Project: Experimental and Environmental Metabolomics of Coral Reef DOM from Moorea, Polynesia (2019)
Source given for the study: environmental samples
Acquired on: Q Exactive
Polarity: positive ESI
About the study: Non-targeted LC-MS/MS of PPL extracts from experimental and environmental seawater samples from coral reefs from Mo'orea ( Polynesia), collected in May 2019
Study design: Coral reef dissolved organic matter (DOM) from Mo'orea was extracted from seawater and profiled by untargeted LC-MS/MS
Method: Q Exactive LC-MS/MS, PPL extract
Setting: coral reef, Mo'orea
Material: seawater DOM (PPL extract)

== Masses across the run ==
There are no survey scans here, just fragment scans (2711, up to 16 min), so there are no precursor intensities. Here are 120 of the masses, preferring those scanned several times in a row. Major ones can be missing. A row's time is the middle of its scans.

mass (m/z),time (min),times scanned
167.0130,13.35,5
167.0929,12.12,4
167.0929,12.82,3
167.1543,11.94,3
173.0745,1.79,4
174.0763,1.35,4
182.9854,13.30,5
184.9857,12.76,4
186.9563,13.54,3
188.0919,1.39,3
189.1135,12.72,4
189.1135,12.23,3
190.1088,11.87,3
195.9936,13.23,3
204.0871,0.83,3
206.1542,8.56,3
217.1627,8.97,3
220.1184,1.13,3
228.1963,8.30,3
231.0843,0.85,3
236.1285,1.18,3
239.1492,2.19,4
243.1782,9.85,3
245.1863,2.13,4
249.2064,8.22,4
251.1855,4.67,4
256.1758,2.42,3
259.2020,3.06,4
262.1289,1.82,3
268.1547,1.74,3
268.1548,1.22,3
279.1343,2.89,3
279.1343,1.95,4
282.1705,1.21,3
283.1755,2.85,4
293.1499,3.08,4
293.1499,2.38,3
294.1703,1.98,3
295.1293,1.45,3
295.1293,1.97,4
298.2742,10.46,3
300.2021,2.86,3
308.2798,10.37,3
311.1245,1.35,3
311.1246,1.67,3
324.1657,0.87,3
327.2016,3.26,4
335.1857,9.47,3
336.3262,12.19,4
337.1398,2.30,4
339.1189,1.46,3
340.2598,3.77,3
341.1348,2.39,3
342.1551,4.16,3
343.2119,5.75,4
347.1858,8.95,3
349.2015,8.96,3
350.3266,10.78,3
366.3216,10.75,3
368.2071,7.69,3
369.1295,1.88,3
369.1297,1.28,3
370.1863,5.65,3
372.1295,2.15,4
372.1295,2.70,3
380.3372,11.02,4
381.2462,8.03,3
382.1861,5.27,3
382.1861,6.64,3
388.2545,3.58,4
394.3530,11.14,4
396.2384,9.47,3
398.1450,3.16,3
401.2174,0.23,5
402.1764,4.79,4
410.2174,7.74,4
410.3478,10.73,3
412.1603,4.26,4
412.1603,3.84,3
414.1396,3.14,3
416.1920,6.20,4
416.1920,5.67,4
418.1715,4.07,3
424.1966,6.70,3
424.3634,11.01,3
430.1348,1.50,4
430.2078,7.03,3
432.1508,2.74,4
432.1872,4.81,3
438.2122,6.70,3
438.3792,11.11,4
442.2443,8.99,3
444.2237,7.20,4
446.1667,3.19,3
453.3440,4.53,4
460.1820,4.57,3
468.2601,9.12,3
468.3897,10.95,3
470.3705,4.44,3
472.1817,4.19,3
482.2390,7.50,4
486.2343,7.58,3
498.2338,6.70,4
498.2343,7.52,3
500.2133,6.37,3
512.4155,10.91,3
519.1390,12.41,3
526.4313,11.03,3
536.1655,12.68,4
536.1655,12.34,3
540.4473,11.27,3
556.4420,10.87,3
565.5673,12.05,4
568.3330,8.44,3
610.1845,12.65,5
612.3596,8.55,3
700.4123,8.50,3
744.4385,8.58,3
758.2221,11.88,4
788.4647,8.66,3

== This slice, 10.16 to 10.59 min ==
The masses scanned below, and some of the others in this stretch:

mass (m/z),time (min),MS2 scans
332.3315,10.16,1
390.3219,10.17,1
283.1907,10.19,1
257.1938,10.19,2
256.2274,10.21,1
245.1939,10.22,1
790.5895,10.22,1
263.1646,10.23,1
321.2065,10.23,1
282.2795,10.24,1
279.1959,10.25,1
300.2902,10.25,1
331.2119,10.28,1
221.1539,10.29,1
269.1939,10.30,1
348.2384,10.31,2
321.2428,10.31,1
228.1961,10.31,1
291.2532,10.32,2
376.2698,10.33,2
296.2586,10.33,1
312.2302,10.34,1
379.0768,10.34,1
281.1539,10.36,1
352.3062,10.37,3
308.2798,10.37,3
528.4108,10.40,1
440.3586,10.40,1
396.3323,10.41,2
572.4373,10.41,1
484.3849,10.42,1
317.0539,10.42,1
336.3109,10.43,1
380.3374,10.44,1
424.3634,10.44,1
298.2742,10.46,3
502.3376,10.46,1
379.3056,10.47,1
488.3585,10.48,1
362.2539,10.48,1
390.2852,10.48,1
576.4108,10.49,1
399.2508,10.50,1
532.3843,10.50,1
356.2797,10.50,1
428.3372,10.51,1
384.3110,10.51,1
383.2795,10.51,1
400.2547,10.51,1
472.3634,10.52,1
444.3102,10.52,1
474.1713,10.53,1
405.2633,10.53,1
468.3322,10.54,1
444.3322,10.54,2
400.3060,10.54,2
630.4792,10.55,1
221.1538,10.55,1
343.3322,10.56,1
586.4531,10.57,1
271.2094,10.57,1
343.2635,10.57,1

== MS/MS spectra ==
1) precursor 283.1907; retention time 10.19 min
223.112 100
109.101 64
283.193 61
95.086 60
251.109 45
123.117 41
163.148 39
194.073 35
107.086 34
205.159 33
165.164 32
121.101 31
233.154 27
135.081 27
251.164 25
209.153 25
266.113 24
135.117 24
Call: Neutral losses: CH4O to 251.164. Fragments with one fitting formula: 165.164 C12H21+, 163.148 C12H19+, 135.117 C10H15+, 135.081 C9H11O+, 123.117 C9H15+, 121.101 C9H13+, 109.101 C8H13+, 107.086 C8H11+, 95.086 C7H11+. No confident formula. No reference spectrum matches.

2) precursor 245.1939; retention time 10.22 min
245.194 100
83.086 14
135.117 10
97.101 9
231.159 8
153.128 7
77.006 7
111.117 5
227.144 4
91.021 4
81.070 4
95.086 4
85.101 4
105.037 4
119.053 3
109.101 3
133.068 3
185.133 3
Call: Ion C14H29OS+, likely [M+H]+ of C14H28OS; structure open. This scan alone may not settle the call.
Peak formulas, by exact mass: 77.006 = C2H5OS+; 81.070 = C6H9+; 83.086 = C6H11+; 85.101 = C6H13+; 91.021 = C3H7OS+; 95.086 = C7H11+; 97.101 = C7H13+; 105.037 = C4H9OS+; 109.101 = C8H13+; 111.117 = C8H15+; 119.053 = C5H11OS+; 133.068 = C6H13OS+; 153.128 = C10H17O+; 245.194 = precursor

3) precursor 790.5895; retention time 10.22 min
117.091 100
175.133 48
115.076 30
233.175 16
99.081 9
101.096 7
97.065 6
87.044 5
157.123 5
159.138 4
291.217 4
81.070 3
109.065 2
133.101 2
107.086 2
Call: Likely CC(O)COC(C)COC(C)COC(C)COC(C)COC(C)COC(C)COC(C)COC(C)COC(C)COC(C)COC(C)COC(C)CO (C39H80O14, [M+NH4]+).
Possible structures for C39H80O14 [M+NH4]+ (probability): CC(O)COC(C)COC(C)COC(C)COC(C)COC(C)COC(C)COC(C)COC(C)COC(C)COC(C)COC(C)COC(C)CO: 75%; none of these: 25%
Peak formulas, by exact mass: 87.044 = C4H7O2+; 97.065 = C6H9O+; 99.081 = C6H11O+; 101.096 = C6H13O+; 115.076 = C6H11O2+; 117.091 = C6H13O2+; 157.123 = C9H17O2+; 175.133 = C9H19O3+; 233.175 = C12H25O4+

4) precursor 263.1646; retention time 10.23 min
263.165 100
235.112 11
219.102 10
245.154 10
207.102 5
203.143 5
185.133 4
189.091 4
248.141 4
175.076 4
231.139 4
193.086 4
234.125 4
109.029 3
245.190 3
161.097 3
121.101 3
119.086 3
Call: Ion C16H23O3+, likely [M+H]+ of C16H22O3; structure open.
Peak formulas, by exact mass: 109.029 = C6H5O2+; 119.086 = C9H11+; 121.101 = C9H13+; 161.097 = C11H13O+; 175.076 = C11H11O2+ (loss of C5H12O); 185.133 = C14H17+ (loss of C2H6O3); 189.091 = C12H13O2+ (loss of C4H10O); 193.086 = C11H13O3+ (loss of C5H10); 203.143 = C14H19O+ (loss of C2H4O2); 207.102 = C12H15O3+ (loss of C4H8); 219.102 = C13H15O3+ (loss of C3H8); 231.139 = C15H19O2+ (loss of CH4O); 234.125 = C14H18O3+•; 245.154 = C16H21O2+ (loss of H2O); 248.141 = C15H20O3+•; 263.165 = precursor

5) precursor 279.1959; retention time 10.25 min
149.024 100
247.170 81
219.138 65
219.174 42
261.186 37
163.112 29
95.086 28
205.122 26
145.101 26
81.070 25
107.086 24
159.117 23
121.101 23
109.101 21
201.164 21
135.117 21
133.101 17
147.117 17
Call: The ion is C17H27O3+.
Peak formulas, by exact mass: 81.070 = C6H9+; 95.086 = C7H11+; 107.086 = C8H11+; 109.101 = C8H13+; 121.101 = C9H13+; 133.101 = C10H13+; 135.117 = C10H15+; 145.101 = C11H13+; 147.117 = C11H15+; 159.117 = C12H15+; 163.112 = C11H15O+; 201.164 = C15H21+ (loss of C2H6O3); 205.122 = C13H17O2+ (loss of C4H10O); 219.138 = C14H19O2+ (loss of C3H8O); 219.174 = C15H23O+ (loss of C2H4O2); 247.170 = C16H23O2+ (loss of CH4O); 261.186 = C17H25O2+ (loss of H2O)

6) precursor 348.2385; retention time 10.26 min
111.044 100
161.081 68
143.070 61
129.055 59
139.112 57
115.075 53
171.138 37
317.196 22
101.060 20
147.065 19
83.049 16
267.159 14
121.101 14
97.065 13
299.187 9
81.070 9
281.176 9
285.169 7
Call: The ion is C17H34NO6+. Class: Fatty Acyls.
Peak formulas, by exact mass: 81.070 = C6H9+; 83.049 = C5H7O+; 97.065 = C6H9O+; 101.060 = C5H9O2+; 111.044 = C6H7O2+; 115.075 = C6H11O2+; 121.101 = C9H13+; 129.055 = C6H9O3+; 139.112 = C9H15O+; 143.070 = C7H11O3+; 147.065 = C6H11O4+; 161.081 = C7H13O4+; 171.138 = C10H19O2+; 267.159 = C15H23O4+; 281.176 = C16H25O4+; 285.169 = C15H25O5+; 299.187 = C16H27O5+; 317.196 = C16H29O6+ (loss of CH5N)

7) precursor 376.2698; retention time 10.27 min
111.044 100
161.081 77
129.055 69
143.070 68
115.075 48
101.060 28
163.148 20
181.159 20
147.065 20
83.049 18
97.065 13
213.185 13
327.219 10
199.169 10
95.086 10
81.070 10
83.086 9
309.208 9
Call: Ion C19H38NO6+, likely [M+NH4]+ of C19H34O6; structure open. Class: Fatty Acyls.
Peak formulas, by exact mass: 81.070 = C6H9+; 83.049 = C5H7O+; 83.086 = C6H11+; 95.086 = C7H11+; 97.065 = C6H9O+; 101.060 = C5H9O2+; 111.044 = C6H7O2+; 115.075 = C6H11O2+; 129.055 = C6H9O3+; 143.070 = C7H11O3+; 147.065 = C6H11O4+; 161.081 = C7H13O4+; 163.148 = C12H19+; 181.159 = C12H21O+; 199.169 = C12H23O2+; 213.185 = C13H25O2+; 309.208 = C18H29O4+

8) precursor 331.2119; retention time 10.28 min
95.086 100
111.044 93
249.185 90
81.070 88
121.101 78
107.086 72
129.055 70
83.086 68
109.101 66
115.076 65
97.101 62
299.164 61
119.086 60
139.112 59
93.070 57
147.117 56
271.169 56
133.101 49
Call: Ion C17H31O6+, likely [M+H]+ of C17H30O6; structure open.
Peak formulas, by exact mass: 81.070 = C6H9+; 83.086 = C6H11+; 93.070 = C7H9+; 95.086 = C7H11+; 97.101 = C7H13+; 107.086 = C8H11+; 109.101 = C8H13+; 111.044 = C6H7O2+; 115.076 = C6H11O2+; 119.086 = C9H11+; 121.101 = C9H13+; 129.055 = C6H9O3+; 133.101 = C10H13+; 139.112 = C9H15O+; 147.117 = C11H15+; 249.185 = C16H25O2+

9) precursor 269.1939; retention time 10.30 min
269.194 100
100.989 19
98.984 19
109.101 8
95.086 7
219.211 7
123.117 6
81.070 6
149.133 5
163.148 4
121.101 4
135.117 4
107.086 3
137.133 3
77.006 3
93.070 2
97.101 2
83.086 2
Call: Fragments with one fitting formula: 163.148 C12H19+, 149.133 C11H17+, 137.133 C10H17+, 135.117 C10H15+, 123.117 C9H15+, 121.101 C9H13+, 109.101 C8H13+, 107.086 C8H11+, 97.101 C7H13+, 95.086 C7H11+, 93.070 C7H9+, 83.086 C6H11+, 81.070 C6H9+. No confident formula. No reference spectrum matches.

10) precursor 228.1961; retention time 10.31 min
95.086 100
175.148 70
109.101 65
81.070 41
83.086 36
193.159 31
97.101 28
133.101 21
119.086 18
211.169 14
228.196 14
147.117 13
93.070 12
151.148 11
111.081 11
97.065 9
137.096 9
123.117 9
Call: The ion is C13H26NO2+. Class: Fatty Acyls.
Peak formulas, by exact mass: 81.070 = C6H9+; 83.086 = C6H11+; 93.070 = C7H9+; 95.086 = C7H11+; 97.065 = C6H9O+; 97.101 = C7H13+; 109.101 = C8H13+; 111.081 = C7H11O+; 119.086 = C9H11+; 123.117 = C9H15+; 133.101 = C10H13+; 147.117 = C11H15+; 151.148 = C11H19+ (loss of C2H7NO2); 175.148 = C13H19+ (loss of 2 H2O + NH3); 193.159 = C13H21O+ (loss of H2O + NH3); 211.169 = C13H23O2+ (loss of NH3); 228.196 = precursor

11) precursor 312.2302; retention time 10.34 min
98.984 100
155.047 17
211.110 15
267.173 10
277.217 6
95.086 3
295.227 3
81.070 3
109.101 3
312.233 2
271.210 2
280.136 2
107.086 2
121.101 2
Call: Ion C14H35NO4P+, likely [M+NH4]+ of C14H31O4P; structure open. Class: Organic phosphoric acids and derivatives.
Possible structures for C14H31O4P [M+NH4]+ (probability): dibutyl hexyl phosphate, CCCCCCOP(=O)(OCCCC)OCCCC: 11%; butyl ethyl octyl phosphate, CCCCCCCCOP(=O)(OCC)OCCCC: 4%; none of these: 85%
Peak formulas, by exact mass: 98.984 = H4O4P+; 155.047 = C4H12O4P+; 211.110 = C8H20O4P+; 267.173 = C12H28O4P+ (loss of C2H7N); 312.233 = precursor

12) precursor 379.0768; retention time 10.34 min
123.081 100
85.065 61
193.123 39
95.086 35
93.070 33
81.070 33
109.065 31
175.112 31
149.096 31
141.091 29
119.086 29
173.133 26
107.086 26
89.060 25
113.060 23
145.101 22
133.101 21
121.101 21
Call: Fragments with one fitting formula: 173.133 C13H17+, 149.096 C10H13O+, 145.101 C11H13+, 141.091 C8H13O2+, 133.101 C10H13+, 123.081 C8H11O+, 121.101 C9H13+, 119.086 C9H11+, 113.060 C6H9O2+, 109.065 C7H9O+, 107.086 C8H11+, 95.086 C7H11+, 93.070 C7H9+, 89.060 C4H9O2+, 85.065 C5H9O+, 81.070 C6H9+. Often a marker: 89.060 (polyethylene glycol unit); isomers are possible. No confident formula. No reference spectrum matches.

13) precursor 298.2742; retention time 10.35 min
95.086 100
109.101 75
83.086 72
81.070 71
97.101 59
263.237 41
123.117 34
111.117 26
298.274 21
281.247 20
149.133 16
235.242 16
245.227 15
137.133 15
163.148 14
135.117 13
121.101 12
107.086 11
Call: The ion is C18H36NO2+.
Peak formulas, by exact mass: 81.070 = C6H9+; 83.086 = C6H11+; 95.086 = C7H11+; 97.101 = C7H13+; 107.086 = C8H11+; 109.101 = C8H13+; 111.117 = C8H15+; 121.101 = C9H13+; 123.117 = C9H15+; 135.117 = C10H15+; 137.133 = C10H17+; 149.133 = C11H17+; 163.148 = C12H19+; 235.242 = C17H31+ (loss of CH5NO2); 245.227 = C18H29+ (loss of 2 H2O + NH3); 263.237 = C18H31O+ (loss of H2O + NH3); 298.274 = precursor

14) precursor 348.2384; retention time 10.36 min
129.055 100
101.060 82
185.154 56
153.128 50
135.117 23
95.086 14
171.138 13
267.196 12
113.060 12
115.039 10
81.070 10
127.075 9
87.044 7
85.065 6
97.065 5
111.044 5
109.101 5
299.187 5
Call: Appears at about the same time as scan 8, and the two masses fit one molecule, C17H30O6, as [M+H]+ there and [M+NH4]+ here. [M+NH4]+ of C17H30O6; a weak lead is 6-(5-hexoxy-5-oxopentanoyl)oxyhexanoic acid, CCCCCCOC(=O)CCCC(=O)OCCCCCC(=O)O or something close to it. Class: Fatty Acyls.
Peak formulas, by exact mass: 81.070 = C6H9+; 85.065 = C5H9O+; 87.044 = C4H7O2+; 95.086 = C7H11+; 97.065 = C6H9O+; 101.060 = C5H9O2+; 109.101 = C8H13+; 111.044 = C6H7O2+; 113.060 = C6H9O2+; 115.039 = C5H7O3+; 127.075 = C7H11O2+; 129.055 = C6H9O3+; 135.117 = C10H15+; 153.128 = C10H17O+; 171.138 = C10H19O2+; 185.154 = C11H21O2+; 267.196 = C16H27O3+

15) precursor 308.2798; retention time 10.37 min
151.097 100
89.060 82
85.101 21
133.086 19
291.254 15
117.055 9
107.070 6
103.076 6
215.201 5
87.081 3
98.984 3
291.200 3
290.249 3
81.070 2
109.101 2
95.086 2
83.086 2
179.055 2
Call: [M+NH4]+ of C16H34O4; a weak lead is 2-[2-(2-decoxyethoxy)ethoxy]ethanol, CCCCCCCCCCOCCOCCOCCO or something close to it. Class: Organooxygen compounds.
Peak formulas, by exact mass: 85.101 = C6H13+; 103.076 = C5H11O2+; 107.070 = C4H11O3+; 117.055 = C5H9O3+; 151.097 = C6H15O4+; 215.201 = C13H27O2+; 291.254 = C16H35O4+ (loss of NH3)

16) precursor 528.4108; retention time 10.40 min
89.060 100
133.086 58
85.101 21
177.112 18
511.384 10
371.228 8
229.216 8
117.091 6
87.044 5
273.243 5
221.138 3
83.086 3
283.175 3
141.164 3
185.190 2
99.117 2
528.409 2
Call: [M+NH4]+ of C26H54O9; a weak lead is CCCCCCCCCCOCCOCCOCCOCCOCCOCCOCCOCCO or something close to it. Class: Organooxygen compounds.
Peak formulas, by exact mass: 85.101 = C6H13+; 87.044 = C4H7O2+; 89.060 = C4H9O2+; 117.091 = C6H13O2+; 133.086 = C6H13O3+; 177.112 = C8H17O4+; 229.216 = C14H29O2+; 273.243 = C16H33O3+; 371.228 = C16H35O9+; 511.384 = C26H55O9+ (loss of NH3); 528.409 = precursor

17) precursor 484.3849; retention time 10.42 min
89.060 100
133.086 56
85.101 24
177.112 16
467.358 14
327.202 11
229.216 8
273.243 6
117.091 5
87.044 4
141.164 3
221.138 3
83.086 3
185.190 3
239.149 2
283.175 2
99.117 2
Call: [M+NH4]+ of C24H50O8; a weak lead is CCCCCCCCCCOCCOCCOCCOCCOCCOCCOCCO or something close to it.
Peak formulas, by exact mass: 85.101 = C6H13+; 89.060 = C4H9O2+; 117.091 = C6H13O2+; 133.086 = C6H13O3+; 177.112 = C8H17O4+; 229.216 = C14H29O2+; 327.202 = C14H31O8+; 467.358 = C24H51O8+ (loss of NH3)

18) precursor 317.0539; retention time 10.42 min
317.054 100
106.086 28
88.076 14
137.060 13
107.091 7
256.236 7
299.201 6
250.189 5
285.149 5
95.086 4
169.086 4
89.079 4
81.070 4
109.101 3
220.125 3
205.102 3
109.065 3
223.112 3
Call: Fragments with one fitting formula: 109.101 C8H13+, 109.065 C7H9O+, 106.086 C4H12NO2+, 95.086 C7H11+, 88.076 C4H10NO+, 81.070 C6H9+. Formula candidates: C12H14ClN2O6+ 0.24. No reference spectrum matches.

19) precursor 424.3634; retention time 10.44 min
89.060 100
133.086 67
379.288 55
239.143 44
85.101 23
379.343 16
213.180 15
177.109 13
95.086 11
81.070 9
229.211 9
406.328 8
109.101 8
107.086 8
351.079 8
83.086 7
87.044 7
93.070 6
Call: Likely Laureth-5, CCCCCCCCCCCCOCCOCCOCCOCCOCCO or a close isomer (C22H46O6, [M+NH4]+). Class: Organooxygen compounds. This scan alone may not settle the call.
Peak formulas, by exact mass: 81.070 = C6H9+; 83.086 = C6H11+; 85.101 = C6H13+; 87.044 = C4H7O2+; 93.070 = C7H9+; 95.086 = C7H11+; 107.086 = C8H11+; 109.101 = C8H13+

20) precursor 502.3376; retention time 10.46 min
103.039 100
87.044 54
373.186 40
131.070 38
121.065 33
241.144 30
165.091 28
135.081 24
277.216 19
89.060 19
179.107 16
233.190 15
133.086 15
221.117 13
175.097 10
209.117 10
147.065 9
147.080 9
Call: Tentatively CC(C)(C)CC(C)(C)c1ccc(OCCOCCOCCOCCOCCOCC(=O)O)cc1 (C26H44O8, [M+NH4]+).
Possible structures for C26H44O8 [M+NH4]+ (probability): CC(C)(C)CC(C)(C)c1ccc(OCCOCCOCCOCCOCCOCC(=O)O)cc1: 59%; CCCCCCCCc1ccc(OCCOCCOCCOCCOCCOCC(=O)O)cc1: 12%; CCCCCC(C)(C)c1ccc(OCCOCCOCCOCCOCCOCC(=O)O)cc1: 3%; none of these: 26%
Peak formulas, by exact mass: 87.044 = C4H7O2+; 89.060 = C4H9O2+; 103.039 = C4H7O3+; 121.065 = C8H9O+; 131.070 = C6H11O3+; 133.086 = C6H13O3+; 135.081 = C9H11O+; 147.065 = C6H11O4+; 147.080 = C10H11O+; 165.091 = C10H13O2+; 175.097 = C8H15O4+; 179.107 = C11H15O2+; 209.117 = C12H17O3+; 221.117 = C13H17O3+; 233.190 = C16H25O+; 241.144 = C13H21O4+; 277.216 = C18H29O2+; 373.186 = C18H29O8+

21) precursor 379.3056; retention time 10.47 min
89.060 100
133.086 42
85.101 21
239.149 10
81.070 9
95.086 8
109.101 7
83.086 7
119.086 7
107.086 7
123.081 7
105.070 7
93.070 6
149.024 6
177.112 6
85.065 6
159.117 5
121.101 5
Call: [M+H]+ of C20H42O6; a weak lead is 2-[2-[2-[2-(2-decoxyethoxy)ethoxy]ethoxy]ethoxy]ethanol, CCCCCCCCCCOCCOCCOCCOCCOCCO or something close to it. Class: Organooxygen compounds.
Peak formulas, by exact mass: 81.070 = C6H9+; 83.086 = C6H11+; 85.065 = C5H9O+; 85.101 = C6H13+; 89.060 = C4H9O2+; 93.070 = C7H9+; 95.086 = C7H11+; 105.070 = C8H9+; 107.086 = C8H11+; 109.101 = C8H13+; 119.086 = C9H11+; 121.101 = C9H13+; 123.081 = C8H11O+; 133.086 = C6H13O3+; 159.117 = C12H15+; 177.112 = C8H17O4+; 239.149 = C10H23O6+

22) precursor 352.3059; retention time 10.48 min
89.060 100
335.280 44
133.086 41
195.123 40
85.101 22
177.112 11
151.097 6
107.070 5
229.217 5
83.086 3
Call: Ion C18H42NO5+, likely [M+NH4]+ of C18H38O5; structure open.
Possible structures for C18H38O5 [M+NH4]+ (probability): 2-[2-[2-(2-decoxyethoxy)ethoxy]ethoxy]ethanol, CCCCCCCCCCOCCOCCOCCOCCO: 37%; 2-[2-[2-[2-(8-methylnonoxy)ethoxy]ethoxy]ethoxy]ethanol, CC(C)CCCCCCCOCCOCCOCCOCCO: 5%; none of these: 58%
Peak formulas, by exact mass: 85.101 = C6H13+; 107.070 = C4H11O3+; 151.097 = C6H15O4+; 195.123 = C8H19O5+; 335.280 = C18H39O5+ (loss of NH3)

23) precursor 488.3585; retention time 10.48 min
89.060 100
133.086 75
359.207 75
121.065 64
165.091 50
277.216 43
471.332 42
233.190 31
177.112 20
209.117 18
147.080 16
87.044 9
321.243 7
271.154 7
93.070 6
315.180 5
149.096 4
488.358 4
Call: Likely CC(C)(C)CC(C)(C)c1ccc(OCCOCCOCCOCCOCCOCCO)cc1 (C26H46O7, [M+NH4]+). Class: Benzene and substituted derivatives.
Possible structures for C26H46O7 [M+NH4]+ (probability): CC(C)(C)CC(C)(C)c1ccc(OCCOCCOCCOCCOCCOCCO)cc1: 78%; none of these: 22%
Peak formulas, by exact mass: 87.044 = C4H7O2+; 93.070 = C7H9+; 121.065 = C8H9O+; 147.080 = C10H11O+; 149.096 = C10H13O+; 165.091 = C10H13O2+; 209.117 = C12H17O3+; 233.190 = C16H25O+ (piece *CCOc1ccc(C(C)(C)CC(C)(C)C)cc1); 271.154 = C14H23O5+; 315.180 = C16H27O6+; 359.207 = C18H31O7+ (piece *c1ccc(OCCOCCOCCOCCOCCOCCO)cc1); 471.332 = C26H47O7+ (loss of NH3); 488.358 = precursor

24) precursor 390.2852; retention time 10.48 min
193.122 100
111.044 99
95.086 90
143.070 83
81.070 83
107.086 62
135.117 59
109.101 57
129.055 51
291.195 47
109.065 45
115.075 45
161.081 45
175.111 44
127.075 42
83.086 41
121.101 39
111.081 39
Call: Ion C20H40NO6+, likely [M+NH4]+ of C20H36O6; structure open.
Peak formulas, by exact mass: 81.070 = C6H9+; 83.086 = C6H11+; 95.086 = C7H11+; 107.086 = C8H11+; 109.065 = C7H9O+; 109.101 = C8H13+; 111.044 = C6H7O2+; 111.081 = C7H11O+; 115.075 = C6H11O2+; 121.101 = C9H13+; 127.075 = C7H11O2+; 129.055 = C6H9O3+; 135.117 = C10H15+; 143.070 = C7H11O3+; 161.081 = C7H13O4+; 175.111 = C12H15O+; 193.122 = C12H17O2+; 291.195 = C18H27O3+

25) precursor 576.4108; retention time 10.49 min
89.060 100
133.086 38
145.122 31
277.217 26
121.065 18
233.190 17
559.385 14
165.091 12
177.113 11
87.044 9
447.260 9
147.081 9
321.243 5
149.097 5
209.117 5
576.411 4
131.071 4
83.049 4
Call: [M+NH4]+ of C30H54O9; a weak lead is CCCCCCCCc1ccc(OCCOCCOCCOCCOCCOCCOCCOCCO)cc1 or something close to it.
Possible structures for C30H54O9 [M+NH4]+ (probability): CCCCCCCCc1ccc(OCCOCCOCCOCCOCCOCCOCCOCCO)cc1: 10%; Anapoe-X-114, CC(C)(C)CC(C)(C)c1ccc(OCCOCCOCCOCCOCCOCCOCCOCCO)cc1: 9%; none of these: 81%
Peak formulas, by exact mass: 87.044 = C4H7O2+; 89.060 = C4H9O2+; 121.065 = C8H9O+; 133.086 = C6H13O3+; 145.122 = C8H17O2+; 147.081 = C10H11O+; 149.097 = C10H13O+; 165.091 = C10H13O2+; 177.113 = C8H17O4+; 209.117 = C12H17O3+; 233.190 = C16H25O+; 277.217 = C18H29O2+; 447.260 = C22H39O9+; 559.385 = C30H55O9+ (loss of NH3); 576.411 = precursor

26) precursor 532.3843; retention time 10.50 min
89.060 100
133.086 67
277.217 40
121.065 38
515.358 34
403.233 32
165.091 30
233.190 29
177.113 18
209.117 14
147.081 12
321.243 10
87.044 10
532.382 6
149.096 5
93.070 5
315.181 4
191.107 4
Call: Likely CC(C)(C)CC(C)(C)c1ccc(OCCOCCOCCOCCOCCOCCOCCO)cc1 (C28H50O8, [M+NH4]+). Class: Benzene and substituted derivatives.
Possible structures for C28H50O8 [M+NH4]+ (probability): CC(C)(C)CC(C)(C)c1ccc(OCCOCCOCCOCCOCCOCCOCCO)cc1: 78%; none of these: 22%
Peak formulas, by exact mass: 87.044 = C4H7O2+; 93.070 = C7H9+; 121.065 = C8H9O+; 147.081 = C10H11O+; 149.096 = C10H13O+; 165.091 = C10H13O2+; 191.107 = C12H15O2+; 209.117 = C12H17O3+; 233.190 = C16H25O+ (piece *CCOc1ccc(C(C)(C)CC(C)(C)C)cc1); 277.217 = C18H29O2+ (piece *CCOCCOc1ccc(C(C)(C)CC(C)(C)C)cc1); 315.181 = C16H27O6+; 403.233 = C20H35O8+ (piece *c1ccc(OCCOCCOCCOCCOCCOCCOCCO)cc1); 515.358 = C28H51O8+ (loss of NH3); 532.382 = precursor

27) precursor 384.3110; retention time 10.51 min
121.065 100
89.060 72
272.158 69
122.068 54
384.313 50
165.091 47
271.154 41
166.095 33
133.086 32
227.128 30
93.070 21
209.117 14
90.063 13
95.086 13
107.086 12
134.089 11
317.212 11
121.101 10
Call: Ion C22H42NO4+, likely [M+NH4]+ of C22H38O4; structure open.
Peak formulas, by exact mass: 93.070 = C7H9+; 95.086 = C7H11+; 107.086 = C8H11+; 121.065 = C8H9O+; 121.101 = C9H13+; 165.091 = C10H13O2+; 209.117 = C12H17O3+; 227.128 = C12H19O4+; 384.313 = precursor

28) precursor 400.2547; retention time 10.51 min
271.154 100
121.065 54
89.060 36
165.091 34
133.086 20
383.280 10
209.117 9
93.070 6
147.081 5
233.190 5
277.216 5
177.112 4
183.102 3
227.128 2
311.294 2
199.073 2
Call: Tentative composition C18H40O7P+. What was isolated is the M+1 isotope of that ion.

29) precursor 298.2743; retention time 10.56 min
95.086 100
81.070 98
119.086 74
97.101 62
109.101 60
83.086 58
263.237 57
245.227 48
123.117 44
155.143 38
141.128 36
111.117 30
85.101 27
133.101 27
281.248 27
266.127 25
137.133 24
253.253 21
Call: The ion is C18H36NO2+.
Peak formulas, by exact mass: 81.070 = C6H9+; 83.086 = C6H11+; 85.101 = C6H13+; 95.086 = C7H11+; 97.101 = C7H13+; 109.101 = C8H13+; 111.117 = C8H15+; 119.086 = C9H11+; 123.117 = C9H15+; 133.101 = C10H13+; 137.133 = C10H17+; 141.128 = C9H17O+; 155.143 = C10H19O+; 245.227 = C18H29+ (loss of 2 H2O + NH3); 253.253 = C17H33O+ (loss of CH3NO); 263.237 = C18H31O+ (loss of H2O + NH3); 281.248 = C18H33O2+ (loss of NH3)

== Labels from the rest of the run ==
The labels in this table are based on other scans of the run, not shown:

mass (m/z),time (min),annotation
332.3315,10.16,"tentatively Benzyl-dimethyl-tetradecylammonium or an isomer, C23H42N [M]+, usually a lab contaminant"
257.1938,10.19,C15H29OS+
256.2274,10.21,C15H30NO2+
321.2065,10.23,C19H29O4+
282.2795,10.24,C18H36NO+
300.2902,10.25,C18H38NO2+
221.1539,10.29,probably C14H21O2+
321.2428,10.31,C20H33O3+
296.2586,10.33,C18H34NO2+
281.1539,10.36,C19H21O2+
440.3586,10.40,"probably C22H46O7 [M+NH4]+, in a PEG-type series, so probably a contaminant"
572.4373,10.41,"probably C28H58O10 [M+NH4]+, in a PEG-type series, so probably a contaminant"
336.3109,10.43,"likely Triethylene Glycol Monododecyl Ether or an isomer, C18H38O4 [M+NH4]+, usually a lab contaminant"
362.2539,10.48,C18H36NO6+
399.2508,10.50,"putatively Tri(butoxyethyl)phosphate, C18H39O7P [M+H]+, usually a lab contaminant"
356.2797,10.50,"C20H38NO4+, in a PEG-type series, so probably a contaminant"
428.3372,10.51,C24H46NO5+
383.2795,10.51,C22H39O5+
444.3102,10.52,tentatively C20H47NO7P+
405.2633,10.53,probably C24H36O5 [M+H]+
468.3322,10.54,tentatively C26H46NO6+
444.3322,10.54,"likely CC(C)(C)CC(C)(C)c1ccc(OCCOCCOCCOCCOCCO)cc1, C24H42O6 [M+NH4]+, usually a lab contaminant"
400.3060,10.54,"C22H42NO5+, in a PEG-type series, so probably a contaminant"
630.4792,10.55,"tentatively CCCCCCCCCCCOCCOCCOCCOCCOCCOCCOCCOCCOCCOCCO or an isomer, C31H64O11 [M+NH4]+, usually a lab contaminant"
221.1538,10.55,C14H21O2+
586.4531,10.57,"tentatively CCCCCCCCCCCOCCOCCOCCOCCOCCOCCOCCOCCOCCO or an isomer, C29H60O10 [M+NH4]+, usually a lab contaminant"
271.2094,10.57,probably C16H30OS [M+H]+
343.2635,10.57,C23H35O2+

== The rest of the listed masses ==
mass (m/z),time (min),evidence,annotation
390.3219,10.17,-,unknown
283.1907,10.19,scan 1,unknown
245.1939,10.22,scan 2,probably C14H28OS [M+H]+
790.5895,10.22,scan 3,"likely CC(O)COC(C)COC(C)COC(C)COC(C)COC(C)COC(C)COC(C)COC(C)COC(C)COC(C)COC(C)COC(C)CO, C39H80O14 [M+NH4]+, usually a lab contaminant"
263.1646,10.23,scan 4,probably C16H22O3 [M+H]+
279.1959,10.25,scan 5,C17H27O3+
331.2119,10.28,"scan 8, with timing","probably [M+H]+ of the molecule that gives 348.2384 (tentatively 6-(5-hexoxy-5-oxopentanoyl)oxyhexanoic acid or an isomer), usually a lab contaminant"
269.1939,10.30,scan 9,unknown
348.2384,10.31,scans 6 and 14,"tentatively 6-(5-hexoxy-5-oxopentanoyl)oxyhexanoic acid or an isomer, C17H30O6 [M+NH4]+, usually a lab contaminant"
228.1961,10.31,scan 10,C13H26NO2+
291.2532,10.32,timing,"probably [M+H]+ of the molecule that gives 308.2798 (tentatively 2-[2-(2-decoxyethoxy)ethoxy]ethanol or an isomer), usually a lab contaminant"
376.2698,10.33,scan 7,probably C19H34O6 [M+NH4]+
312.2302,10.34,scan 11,probably C14H31O4P [M+NH4]+
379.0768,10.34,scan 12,unknown
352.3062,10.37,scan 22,"probably C18H38O5 [M+NH4]+, in a PEG-type series, so probably a contaminant"
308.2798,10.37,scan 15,"tentatively 2-[2-(2-decoxyethoxy)ethoxy]ethanol or an isomer, C16H34O4 [M+NH4]+, usually a lab contaminant"
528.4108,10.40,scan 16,"tentatively CCCCCCCCCCOCCOCCOCCOCCOCCOCCOCCOCCO or an isomer, C26H54O9 [M+NH4]+, usually a lab contaminant"
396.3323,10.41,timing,"probably [M+NH4]+ of the molecule that gives 379.3056 (C20H42O6), usually a lab contaminant"
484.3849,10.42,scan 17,"tentatively CCCCCCCCCCOCCOCCOCCOCCOCCOCCOCCO or an isomer, C24H50O8 [M+NH4]+, usually a lab contaminant"
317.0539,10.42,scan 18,unknown
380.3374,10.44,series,"probably an ethoxylated polymer, in a series 44.026 Da apart in neutral mass"
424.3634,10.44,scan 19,"likely Laureth-5 or an isomer, C22H46O6 [M+NH4]+, usually a lab contaminant"
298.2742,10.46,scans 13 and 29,C18H36NO2+
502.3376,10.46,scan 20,"tentatively CC(C)(C)CC(C)(C)c1ccc(OCCOCCOCCOCCOCCOCC(=O)O)cc1, C26H44O8 [M+NH4]+, usually a lab contaminant"
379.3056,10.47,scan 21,"tentatively 2-[2-[2-[2-(2-decoxyethoxy)ethoxy]ethoxy]ethoxy]ethanol or an isomer, C20H42O6 [M+H]+, usually a lab contaminant"
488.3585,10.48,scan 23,"likely CC(C)(C)CC(C)(C)c1ccc(OCCOCCOCCOCCOCCOCCO)cc1, C26H46O7 [M+NH4]+, usually a lab contaminant"
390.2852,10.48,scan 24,probably C20H36O6 [M+NH4]+
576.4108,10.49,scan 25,"tentatively CCCCCCCCc1ccc(OCCOCCOCCOCCOCCOCCOCCOCCO)cc1 or an isomer, C30H54O9 [M+NH4]+, usually a lab contaminant"
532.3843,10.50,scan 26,"likely CC(C)(C)CC(C)(C)c1ccc(OCCOCCOCCOCCOCCOCCOCCO)cc1, C28H50O8 [M+NH4]+, usually a lab contaminant"
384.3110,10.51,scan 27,probably C22H38O4 [M+NH4]+
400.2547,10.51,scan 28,perhaps an isotope peak of C18H40O7P+
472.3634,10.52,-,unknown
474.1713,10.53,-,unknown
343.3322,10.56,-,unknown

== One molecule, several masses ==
- At 10.31 min, 2 masses probably come from one molecule, tentatively 6-(5-hexoxy-5-oxopentanoyl)oxyhexanoic acid or an isomer (C17H30O6), usually a lab contaminant: 348.2384 [M+NH4]+ and 331.2119 [M+H]+.
- At 10.37 min, 2 masses probably come from one molecule, tentatively 2-[2-(2-decoxyethoxy)ethoxy]ethanol or an isomer (C16H34O4), usually a lab contaminant: 308.2798 [M+NH4]+ and 291.2532 [M+H]+.
- At 10.47 min, 2 masses probably come from one molecule, tentatively 2-[2-[2-[2-(2-decoxyethoxy)ethoxy]ethoxy]ethoxy]ethanol or an isomer (C20H42O6), usually a lab contaminant: 379.3056 [M+H]+ and 396.3323 [M+NH4]+.